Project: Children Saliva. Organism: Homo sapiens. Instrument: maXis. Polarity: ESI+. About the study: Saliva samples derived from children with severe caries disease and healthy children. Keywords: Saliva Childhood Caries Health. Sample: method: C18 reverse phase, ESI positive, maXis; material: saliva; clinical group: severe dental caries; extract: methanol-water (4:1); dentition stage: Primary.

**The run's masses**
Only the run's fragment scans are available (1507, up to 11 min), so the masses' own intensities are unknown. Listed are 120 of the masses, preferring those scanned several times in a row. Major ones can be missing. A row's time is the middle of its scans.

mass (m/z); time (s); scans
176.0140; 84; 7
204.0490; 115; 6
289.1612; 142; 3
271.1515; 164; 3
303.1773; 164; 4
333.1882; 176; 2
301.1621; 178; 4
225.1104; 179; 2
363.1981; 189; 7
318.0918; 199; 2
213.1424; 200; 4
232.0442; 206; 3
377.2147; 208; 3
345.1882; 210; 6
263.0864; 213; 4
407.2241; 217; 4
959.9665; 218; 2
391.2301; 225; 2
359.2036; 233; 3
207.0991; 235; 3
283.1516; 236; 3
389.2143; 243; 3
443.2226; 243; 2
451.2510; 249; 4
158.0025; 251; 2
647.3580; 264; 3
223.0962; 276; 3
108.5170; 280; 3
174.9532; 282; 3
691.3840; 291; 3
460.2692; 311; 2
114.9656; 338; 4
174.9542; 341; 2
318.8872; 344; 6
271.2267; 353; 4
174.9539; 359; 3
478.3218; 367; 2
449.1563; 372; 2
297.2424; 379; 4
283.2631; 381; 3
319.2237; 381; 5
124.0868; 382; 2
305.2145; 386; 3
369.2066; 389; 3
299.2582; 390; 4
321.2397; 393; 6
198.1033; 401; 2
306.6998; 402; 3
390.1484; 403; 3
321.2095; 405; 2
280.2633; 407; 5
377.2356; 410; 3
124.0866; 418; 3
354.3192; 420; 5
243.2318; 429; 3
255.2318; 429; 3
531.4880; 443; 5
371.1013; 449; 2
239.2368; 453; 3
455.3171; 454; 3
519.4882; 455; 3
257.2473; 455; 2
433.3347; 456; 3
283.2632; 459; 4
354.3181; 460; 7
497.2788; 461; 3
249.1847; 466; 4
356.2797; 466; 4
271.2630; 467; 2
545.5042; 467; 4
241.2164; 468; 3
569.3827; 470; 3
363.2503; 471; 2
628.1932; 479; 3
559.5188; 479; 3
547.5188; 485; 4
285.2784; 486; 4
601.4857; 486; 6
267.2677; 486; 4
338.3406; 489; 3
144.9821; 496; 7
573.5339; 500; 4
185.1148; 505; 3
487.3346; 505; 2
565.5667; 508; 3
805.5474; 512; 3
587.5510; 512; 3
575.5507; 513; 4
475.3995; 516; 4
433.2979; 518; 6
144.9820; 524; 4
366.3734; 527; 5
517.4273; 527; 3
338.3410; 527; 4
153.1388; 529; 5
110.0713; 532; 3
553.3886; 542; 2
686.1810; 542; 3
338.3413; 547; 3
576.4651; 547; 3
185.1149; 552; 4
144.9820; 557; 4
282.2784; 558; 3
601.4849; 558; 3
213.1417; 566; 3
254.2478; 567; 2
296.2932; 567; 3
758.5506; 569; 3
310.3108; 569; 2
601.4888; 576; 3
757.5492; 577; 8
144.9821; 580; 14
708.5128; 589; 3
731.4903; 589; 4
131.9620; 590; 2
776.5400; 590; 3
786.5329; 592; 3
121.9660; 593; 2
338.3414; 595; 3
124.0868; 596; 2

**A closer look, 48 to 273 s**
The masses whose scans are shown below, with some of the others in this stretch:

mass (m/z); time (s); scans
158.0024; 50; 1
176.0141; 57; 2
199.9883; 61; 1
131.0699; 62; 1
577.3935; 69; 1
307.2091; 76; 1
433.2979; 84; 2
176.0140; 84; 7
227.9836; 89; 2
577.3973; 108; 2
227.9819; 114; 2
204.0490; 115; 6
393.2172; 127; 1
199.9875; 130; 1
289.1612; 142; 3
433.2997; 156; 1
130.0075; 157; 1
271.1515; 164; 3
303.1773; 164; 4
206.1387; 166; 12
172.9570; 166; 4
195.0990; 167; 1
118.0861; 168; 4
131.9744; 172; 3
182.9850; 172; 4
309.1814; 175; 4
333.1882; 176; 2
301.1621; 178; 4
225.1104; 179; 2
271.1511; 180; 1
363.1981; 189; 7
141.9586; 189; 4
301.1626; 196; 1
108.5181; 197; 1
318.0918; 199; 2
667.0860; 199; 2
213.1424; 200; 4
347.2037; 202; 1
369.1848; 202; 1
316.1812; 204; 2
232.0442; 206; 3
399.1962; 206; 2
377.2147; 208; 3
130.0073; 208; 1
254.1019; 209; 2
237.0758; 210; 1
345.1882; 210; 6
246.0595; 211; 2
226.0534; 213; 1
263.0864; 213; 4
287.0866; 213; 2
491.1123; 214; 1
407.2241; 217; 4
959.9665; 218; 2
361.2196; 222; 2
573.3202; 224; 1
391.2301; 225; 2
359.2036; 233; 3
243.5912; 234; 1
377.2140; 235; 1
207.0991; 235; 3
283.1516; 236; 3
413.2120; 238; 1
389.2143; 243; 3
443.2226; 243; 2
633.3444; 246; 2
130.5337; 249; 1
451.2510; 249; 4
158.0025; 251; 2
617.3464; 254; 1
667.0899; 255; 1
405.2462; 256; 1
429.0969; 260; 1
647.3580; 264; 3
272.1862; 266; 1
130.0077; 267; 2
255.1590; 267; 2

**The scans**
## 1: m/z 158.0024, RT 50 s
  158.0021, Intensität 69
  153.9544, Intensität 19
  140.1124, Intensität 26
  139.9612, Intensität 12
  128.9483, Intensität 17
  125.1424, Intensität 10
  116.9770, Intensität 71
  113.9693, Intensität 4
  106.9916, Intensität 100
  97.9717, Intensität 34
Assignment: Likely inorganic or metal-containing ion. This scan alone may not settle the call. Confidence 0.67.

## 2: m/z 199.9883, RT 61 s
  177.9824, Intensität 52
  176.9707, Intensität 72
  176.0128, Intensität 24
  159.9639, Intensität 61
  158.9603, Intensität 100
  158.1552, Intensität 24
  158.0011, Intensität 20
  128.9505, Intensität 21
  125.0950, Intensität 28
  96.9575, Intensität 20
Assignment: Likely inorganic or metal-containing ion. This scan alone may not settle the call. Confidence 0.78.

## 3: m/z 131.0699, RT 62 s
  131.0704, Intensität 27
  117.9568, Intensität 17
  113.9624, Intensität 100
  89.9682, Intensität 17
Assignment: Ion formula probably C6H11O3+. This scan alone may not settle the call. Some main peaks are unassigned, so the spectrum may be mixed.

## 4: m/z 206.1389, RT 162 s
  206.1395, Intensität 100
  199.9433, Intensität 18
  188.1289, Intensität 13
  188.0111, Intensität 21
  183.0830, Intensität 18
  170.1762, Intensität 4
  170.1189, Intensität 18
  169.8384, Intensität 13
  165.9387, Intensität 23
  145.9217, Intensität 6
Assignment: Ion formula probably C9H20NO4+.

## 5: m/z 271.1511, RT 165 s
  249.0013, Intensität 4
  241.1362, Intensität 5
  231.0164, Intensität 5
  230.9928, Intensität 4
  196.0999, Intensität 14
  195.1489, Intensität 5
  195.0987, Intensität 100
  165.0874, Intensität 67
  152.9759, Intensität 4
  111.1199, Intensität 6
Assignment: Ion formula probably C10H19N6O3+. This ion alone may not settle the call. Confidence 0.81.
Fragment ions: 165.0874 C6H9N6+; 195.0987 C7H11N6O+ loss of C3H8O2

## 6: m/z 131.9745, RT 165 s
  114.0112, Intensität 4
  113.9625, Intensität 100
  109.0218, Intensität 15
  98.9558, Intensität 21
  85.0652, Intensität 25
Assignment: Ion formula probably CH5NNaOP2+. This scan alone may not settle the call. Confidence 0.57.

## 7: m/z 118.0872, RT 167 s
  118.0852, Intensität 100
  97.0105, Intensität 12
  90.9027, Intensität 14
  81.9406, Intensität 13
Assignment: Ion formula probably C5H12NO2+. This scan alone may not settle the call.

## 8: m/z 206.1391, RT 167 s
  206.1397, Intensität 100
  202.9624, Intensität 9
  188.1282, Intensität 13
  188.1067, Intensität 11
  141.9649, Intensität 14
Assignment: Likely formula C9H19NO4 ([M+H]+, ion C9H20NO4+).

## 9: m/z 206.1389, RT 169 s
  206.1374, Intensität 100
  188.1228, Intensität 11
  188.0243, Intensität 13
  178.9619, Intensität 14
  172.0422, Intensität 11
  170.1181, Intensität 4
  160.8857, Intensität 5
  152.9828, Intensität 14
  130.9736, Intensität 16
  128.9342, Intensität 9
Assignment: Composition C9H20NO4+; not identified further. This scan alone may not settle the call.

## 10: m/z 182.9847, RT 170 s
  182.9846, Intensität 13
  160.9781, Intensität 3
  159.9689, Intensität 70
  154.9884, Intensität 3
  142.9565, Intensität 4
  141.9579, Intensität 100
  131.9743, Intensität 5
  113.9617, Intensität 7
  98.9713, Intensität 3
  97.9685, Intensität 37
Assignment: Likely inorganic or metal-containing ion. Confidence 0.80.

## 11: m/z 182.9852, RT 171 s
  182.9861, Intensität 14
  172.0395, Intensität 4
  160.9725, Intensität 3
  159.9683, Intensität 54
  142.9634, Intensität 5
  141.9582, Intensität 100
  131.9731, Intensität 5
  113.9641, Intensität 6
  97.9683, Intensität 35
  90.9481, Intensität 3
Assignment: Likely inorganic or metal-containing ion. Confidence 0.80.

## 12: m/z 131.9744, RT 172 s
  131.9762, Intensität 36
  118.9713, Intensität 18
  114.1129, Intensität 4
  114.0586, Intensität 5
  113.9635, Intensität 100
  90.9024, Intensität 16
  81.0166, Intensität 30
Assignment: Ion formula probably CH5NNaOP2+. This scan alone may not settle the call. Confidence 0.62.

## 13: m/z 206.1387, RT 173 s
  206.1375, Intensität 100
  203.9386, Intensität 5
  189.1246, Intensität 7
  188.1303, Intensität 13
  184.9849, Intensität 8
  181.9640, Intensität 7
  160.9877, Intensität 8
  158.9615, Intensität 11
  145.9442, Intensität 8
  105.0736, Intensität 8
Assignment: Ion formula probably C9H20NO4+.

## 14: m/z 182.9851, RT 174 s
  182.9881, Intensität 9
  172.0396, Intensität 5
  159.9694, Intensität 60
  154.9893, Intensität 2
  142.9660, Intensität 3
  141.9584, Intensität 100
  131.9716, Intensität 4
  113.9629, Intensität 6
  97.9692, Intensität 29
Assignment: Likely inorganic or metal-containing ion. Confidence 0.80.

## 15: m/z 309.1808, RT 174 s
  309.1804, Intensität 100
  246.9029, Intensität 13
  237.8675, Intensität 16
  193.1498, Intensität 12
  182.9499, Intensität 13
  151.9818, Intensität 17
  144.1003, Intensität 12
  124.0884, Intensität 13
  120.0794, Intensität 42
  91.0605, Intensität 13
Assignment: Likely formula C16H24N2O4 ([M+H]+, ion C16H25N2O4+).

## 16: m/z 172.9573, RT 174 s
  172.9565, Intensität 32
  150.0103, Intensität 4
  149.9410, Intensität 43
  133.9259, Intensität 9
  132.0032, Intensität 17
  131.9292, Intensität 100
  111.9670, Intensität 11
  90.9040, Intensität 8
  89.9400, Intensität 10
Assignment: Likely inorganic or metal-containing ion. Confidence 0.80.

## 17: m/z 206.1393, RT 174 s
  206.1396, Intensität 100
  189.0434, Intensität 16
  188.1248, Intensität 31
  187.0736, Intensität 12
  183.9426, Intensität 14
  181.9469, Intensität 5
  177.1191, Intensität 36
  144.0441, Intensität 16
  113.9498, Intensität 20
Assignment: Ion formula probably C9H20NO4+.

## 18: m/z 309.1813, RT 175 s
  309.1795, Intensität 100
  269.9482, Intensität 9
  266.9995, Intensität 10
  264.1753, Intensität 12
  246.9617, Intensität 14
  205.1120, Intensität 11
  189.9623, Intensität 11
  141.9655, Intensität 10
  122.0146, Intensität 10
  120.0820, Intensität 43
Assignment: Likely formula C16H24N2O4 ([M+H]+, ion C16H25N2O4+).

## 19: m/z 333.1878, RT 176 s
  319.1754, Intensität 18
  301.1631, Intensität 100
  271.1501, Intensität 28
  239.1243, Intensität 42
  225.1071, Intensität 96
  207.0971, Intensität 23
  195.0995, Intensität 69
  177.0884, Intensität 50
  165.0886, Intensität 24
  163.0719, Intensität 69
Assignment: Likely formula C12H24N6O5 ([M+H]+, ion C12H25N6O5+). Confidence 0.88.
Chance of each structure for C12H24N6O5 [M+H]+: COCN(COC)c1nc(NCO)nc(N(COC)COC)n1 (0.47); COCNc1nc(N(CO)COC)nc(N(COC)COC)n1 (0.30); none of these (0.23)
Fragment ions: 165.0886 C6H9N6+; 177.0884 C7H9N6+; 195.0995 C9H13N3O2+•; 207.0971 C7H15N2O5+; 239.1243 C9H15N6O2+; 271.1501 C10H19N6O3+ loss of C2H6O2; 301.1631 C11H21N6O4+ loss of CH4O

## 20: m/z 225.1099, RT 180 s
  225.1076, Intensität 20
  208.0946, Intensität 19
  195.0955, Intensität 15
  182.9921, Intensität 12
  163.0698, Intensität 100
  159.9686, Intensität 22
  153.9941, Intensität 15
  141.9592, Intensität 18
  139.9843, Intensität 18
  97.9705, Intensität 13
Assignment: Composition C10H18NaO4+; not identified further. This scan alone may not settle the call. Some main peaks are unassigned, so the spectrum may be mixed.

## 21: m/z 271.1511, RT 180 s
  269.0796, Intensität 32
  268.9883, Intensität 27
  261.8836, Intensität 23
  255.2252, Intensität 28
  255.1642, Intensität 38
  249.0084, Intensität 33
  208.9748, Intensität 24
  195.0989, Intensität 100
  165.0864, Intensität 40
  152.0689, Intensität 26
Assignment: Ion formula probably C10H19N6O3+. Possibly formed in the source. Some main peaks are unassigned, so the spectrum may be mixed.

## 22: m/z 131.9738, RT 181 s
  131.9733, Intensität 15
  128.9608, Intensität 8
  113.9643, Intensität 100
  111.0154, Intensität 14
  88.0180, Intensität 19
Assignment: Ion formula probably CH5NNaOP2+. This scan alone may not settle the call. Confidence 0.60.

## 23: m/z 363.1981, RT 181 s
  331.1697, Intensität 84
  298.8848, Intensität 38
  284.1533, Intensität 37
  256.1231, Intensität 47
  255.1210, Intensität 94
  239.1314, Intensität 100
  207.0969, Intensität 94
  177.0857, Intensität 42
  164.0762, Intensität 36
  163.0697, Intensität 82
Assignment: Ion formula probably C13H27N6O6+.

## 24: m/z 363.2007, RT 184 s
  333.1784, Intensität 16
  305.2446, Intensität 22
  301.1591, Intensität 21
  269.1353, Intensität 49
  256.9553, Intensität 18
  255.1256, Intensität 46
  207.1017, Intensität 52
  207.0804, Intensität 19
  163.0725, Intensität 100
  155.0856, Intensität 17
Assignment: Likely formula C13H26N6O6 ([M+H]+, ion C13H27N6O6+). Confidence 0.74.
Chance of each structure for C13H26N6O6 [M+H]+: COCN(COC)c1nc(N(CO)CO)nc(N(COC)COC)n1 (0.38); COCN(CO)c1nc(N(COC)COC)nc(N(CO)C(C)O)n1 (0.04); none of these (0.58)
Fragment ions: 163.0725 C6H7N6+; 269.1353 C10H17N6O3+

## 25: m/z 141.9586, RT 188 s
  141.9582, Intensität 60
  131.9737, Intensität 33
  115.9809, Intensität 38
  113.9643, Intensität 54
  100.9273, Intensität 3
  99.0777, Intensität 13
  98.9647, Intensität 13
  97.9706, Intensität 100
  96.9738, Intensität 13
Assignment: Likely inorganic or metal-containing ion. Confidence 0.80.

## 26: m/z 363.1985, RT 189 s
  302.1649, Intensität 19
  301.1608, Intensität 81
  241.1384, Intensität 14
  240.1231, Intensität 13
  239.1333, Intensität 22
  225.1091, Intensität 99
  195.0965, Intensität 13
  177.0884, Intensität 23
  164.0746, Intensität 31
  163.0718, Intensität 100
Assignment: Likely formula C13H26N6O6 ([M+H]+, ion C13H27N6O6+). Confidence 0.73.
Chance of each structure for C13H26N6O6 [M+H]+: COCN(CO)c1nc(N(CO)COC)nc(N(COC)COC)n1 (0.51); COCN(COC)c1nc(N(CO)CO)nc(N(COC)COC)n1 (0.08); none of these (0.41)
Fragment ions: 177.0884 C7H9N6+; 195.0965 C6H15N2O5+; 225.1091 C7H17N2O6+; 239.1333 C7H19N4O5+; 241.1384 C8H21N2O6+; 301.1608 C11H21N6O4+ loss of C2H6O2

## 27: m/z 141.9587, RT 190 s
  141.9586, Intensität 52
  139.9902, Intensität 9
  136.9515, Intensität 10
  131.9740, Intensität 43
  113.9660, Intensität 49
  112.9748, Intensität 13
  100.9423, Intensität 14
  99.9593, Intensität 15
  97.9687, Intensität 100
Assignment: Likely inorganic or metal-containing ion. Confidence 0.80.

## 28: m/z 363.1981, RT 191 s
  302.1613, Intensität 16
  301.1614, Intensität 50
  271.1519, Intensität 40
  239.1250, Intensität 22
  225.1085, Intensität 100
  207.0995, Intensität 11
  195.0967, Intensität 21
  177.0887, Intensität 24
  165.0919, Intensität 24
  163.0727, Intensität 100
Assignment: Likely formula C13H26N6O6 ([M+H]+, ion C13H27N6O6+). Confidence 0.77.
Chance of each structure for C13H26N6O6 [M+H]+: COCN(CO)c1nc(N(CO)COC)nc(N(COC)COC)n1 (0.51); COCN(COC)c1nc(N(CO)CO)nc(N(COC)COC)n1 (0.08); none of these (0.41)
Fragment ions: 163.0727 C6H7N6+; 177.0887 C7H9N6+; 195.0967 C6H15N2O5+; 207.0995 C10H13N3O2+•; 225.1085 C7H17N2O6+; 239.1250 C8H19N2O6+; 271.1519 C10H19N6O3+ loss of C3H8O3; 301.1614 C11H21N6O4+ loss of C2H6O2

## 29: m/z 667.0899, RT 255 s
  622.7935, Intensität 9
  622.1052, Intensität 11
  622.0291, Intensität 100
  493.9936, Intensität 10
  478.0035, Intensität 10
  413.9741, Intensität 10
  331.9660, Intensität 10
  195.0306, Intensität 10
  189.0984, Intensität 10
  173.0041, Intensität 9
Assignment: Mass differences fit C2H7N to 622.0291. No confident formula. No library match.

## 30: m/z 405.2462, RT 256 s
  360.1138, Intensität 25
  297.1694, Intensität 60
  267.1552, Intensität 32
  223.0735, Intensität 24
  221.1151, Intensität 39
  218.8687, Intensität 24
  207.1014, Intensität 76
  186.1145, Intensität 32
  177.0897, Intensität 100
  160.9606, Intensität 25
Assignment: Ion formula probably C16H33N6O6+. Confidence 0.57.
Chance of each structure for C16H32N6O6 [M+H]+: CCOCN(COC)c1nc(N(COC)COC)nc(N(COC)COC)n1 (0.19); none of these (0.81)
Fragment ions: 186.1145 C12H14N2+•; 207.1014 C12H15O3+; 221.1151 C9H13N6O+; 267.1552 C10H23N2O6+; 297.1694 C14H23N3O4+•

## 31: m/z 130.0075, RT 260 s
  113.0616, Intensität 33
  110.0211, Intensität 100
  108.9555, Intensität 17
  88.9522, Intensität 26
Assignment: Ion formula probably C3H4N3OS+. This scan alone may not settle the call. Some main peaks are unassigned, so the spectrum may be mixed.

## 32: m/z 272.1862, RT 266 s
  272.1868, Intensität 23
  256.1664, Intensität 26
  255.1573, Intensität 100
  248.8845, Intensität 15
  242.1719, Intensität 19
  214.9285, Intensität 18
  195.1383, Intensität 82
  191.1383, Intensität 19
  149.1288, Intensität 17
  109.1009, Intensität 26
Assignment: Ion formula probably C14H26NO4+. Confidence 0.85.
Fragment ions: 109.1009 C8H13+; 195.1383 C12H19O2+ loss of C2H7NO2; 255.1573 C14H23O4+ loss of NH3; 272.1868 C14H26NO4+ (precursor)

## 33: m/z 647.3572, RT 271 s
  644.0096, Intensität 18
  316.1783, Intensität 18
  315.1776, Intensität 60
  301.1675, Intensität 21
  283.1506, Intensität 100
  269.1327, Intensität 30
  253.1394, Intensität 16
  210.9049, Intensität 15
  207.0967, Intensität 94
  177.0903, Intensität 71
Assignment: Likely formula C24H46N12O9 ([M+H]+, ion C24H47N12O9+). This scan alone may not settle the call. Confidence 0.84.
Chance of each structure for C24H46N12O9 [M+H]+: COCN(COC)c1nc(NCOCNc2nc(N(COC)COC)nc(N(COC)COC)n2)nc(N(COC)COC)n1 (0.45); none of these (0.55)
Fragment ions: 177.0903 C11H13O2+; 207.0967 C7H15N2O5+

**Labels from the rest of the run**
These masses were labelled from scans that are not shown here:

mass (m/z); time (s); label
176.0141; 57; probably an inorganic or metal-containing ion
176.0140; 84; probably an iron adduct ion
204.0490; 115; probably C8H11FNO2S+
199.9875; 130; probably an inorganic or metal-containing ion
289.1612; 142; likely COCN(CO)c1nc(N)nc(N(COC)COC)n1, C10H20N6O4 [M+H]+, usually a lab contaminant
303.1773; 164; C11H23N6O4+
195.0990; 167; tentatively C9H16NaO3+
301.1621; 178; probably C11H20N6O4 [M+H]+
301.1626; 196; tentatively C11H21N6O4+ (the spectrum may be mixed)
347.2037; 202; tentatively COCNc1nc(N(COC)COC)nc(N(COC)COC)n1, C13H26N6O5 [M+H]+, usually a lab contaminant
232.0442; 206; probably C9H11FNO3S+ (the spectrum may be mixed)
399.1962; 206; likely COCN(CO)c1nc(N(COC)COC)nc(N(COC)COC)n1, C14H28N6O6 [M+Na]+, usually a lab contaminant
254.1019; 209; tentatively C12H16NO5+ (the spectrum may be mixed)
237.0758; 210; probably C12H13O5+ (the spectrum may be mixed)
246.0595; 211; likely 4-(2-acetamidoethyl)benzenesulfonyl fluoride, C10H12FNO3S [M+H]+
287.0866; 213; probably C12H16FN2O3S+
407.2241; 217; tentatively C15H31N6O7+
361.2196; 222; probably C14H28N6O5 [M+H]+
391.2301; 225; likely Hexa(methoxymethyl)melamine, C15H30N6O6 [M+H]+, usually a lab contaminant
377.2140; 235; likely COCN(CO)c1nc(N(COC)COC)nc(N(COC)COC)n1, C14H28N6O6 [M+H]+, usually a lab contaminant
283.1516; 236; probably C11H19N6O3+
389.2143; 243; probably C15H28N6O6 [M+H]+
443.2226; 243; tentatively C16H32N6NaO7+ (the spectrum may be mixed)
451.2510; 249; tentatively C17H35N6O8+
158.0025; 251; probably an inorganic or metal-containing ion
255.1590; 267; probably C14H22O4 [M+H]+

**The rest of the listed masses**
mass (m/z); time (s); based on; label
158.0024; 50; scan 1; probably an inorganic or metal-containing ion
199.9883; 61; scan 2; probably an inorganic or metal-containing ion
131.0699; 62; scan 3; tentatively C6H11O3+ (the spectrum may be mixed)
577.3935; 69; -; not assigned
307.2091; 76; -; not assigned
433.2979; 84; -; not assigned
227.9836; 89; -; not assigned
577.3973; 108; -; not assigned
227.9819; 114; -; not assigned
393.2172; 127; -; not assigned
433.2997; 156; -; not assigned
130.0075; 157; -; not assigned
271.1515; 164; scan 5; tentatively C10H19N6O3+
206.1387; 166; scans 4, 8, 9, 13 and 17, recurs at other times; probably C9H19NO4 [M+H]+ (perhaps background, or a peak's tail)
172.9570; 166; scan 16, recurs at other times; probably an inorganic or metal-containing ion (perhaps background, or a peak's tail)
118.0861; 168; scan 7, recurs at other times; tentatively C5H12NO2+ (perhaps background, or a peak's tail)
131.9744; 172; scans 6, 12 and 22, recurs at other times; tentatively CH5NNaOP2+ (perhaps background, or a peak's tail)
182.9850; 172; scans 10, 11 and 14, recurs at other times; probably an inorganic or metal-containing ion (perhaps background, or a peak's tail)
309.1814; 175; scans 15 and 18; probably C16H24N2O4 [M+H]+
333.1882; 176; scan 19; probably C12H24N6O5 [M+H]+
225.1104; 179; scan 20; probably C10H18NaO4+ (the spectrum may be mixed)
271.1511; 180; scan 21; tentatively C10H19N6O3+ (the spectrum may be mixed)
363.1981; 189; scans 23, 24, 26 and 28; probably C13H26N6O6 [M+H]+
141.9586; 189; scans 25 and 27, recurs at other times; probably an inorganic or metal-containing ion (perhaps background, or a peak's tail)
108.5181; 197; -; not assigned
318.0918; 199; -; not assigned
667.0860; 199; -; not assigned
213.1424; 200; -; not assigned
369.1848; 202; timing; probably [M+Na]+ of the molecule that gives 347.2037 (tentatively COCNc1nc(N(COC)COC)nc(N(COC)COC)n1), usually a lab contaminant
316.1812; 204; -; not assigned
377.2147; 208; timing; probably [M+H]+ of the molecule that gives 399.1962 (likely COCN(CO)c1nc(N(COC)COC)nc(N(COC)COC)n1), usually a lab contaminant
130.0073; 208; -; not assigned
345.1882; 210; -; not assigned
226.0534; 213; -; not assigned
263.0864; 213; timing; probably [M+NH4]+ of the molecule that gives 246.0595 (likely 4-(2-acetamidoethyl)benzenesulfonyl fluoride)
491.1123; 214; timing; probably [2M+H]+ of the molecule that gives 246.0595 (likely 4-(2-acetamidoethyl)benzenesulfonyl fluoride)
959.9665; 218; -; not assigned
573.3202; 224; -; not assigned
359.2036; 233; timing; probably [M+H-H2O]+ of the molecule that gives 377.2140 (likely COCN(CO)c1nc(N(COC)COC)nc(N(COC)COC)n1), usually a lab contaminant
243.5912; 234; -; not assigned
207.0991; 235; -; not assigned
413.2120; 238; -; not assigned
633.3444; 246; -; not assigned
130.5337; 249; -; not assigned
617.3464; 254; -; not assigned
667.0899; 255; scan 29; not assigned
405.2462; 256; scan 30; tentatively C16H33N6O6+
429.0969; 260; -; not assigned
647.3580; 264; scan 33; probably C24H46N12O9 [M+H]+
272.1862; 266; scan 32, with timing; probably [M+NH4]+ of the molecule that gives 255.1590 (C14H22O4)
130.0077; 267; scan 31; tentatively C3H4N3OS+ (the spectrum may be mixed)

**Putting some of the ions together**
- At 202 s, 2 masses probably come from one molecule, tentatively COCNc1nc(N(COC)COC)nc(N(COC)COC)n1 (C13H26N6O5), usually a lab contaminant: 347.2037 [M+H]+ and 369.1848 [M+Na]+.
- At 206 s, 2 masses probably come from one molecule, likely COCN(CO)c1nc(N(COC)COC)nc(N(COC)COC)n1 (C14H28N6O6), usually a lab contaminant: 399.1962 [M+Na]+ and 377.2147 [M+H]+.
- At 211 s, 3 masses probably come from one molecule, likely 4-(2-acetamidoethyl)benzenesulfonyl fluoride (C10H12FNO3S): 246.0595 [M+H]+, 263.0864 [M+NH4]+ and 491.1123 [2M+H]+.
- At 235 s, 2 masses probably come from one molecule, likely COCN(CO)c1nc(N(COC)COC)nc(N(COC)COC)n1 (C14H28N6O6), usually a lab contaminant: 377.2140 [M+H]+ and 359.2036 [M+H-H2O]+.
- At 267 s, 2 masses probably come from one molecule, C14H22O4: 255.1590 [M+H]+ and 272.1862 [M+NH4]+.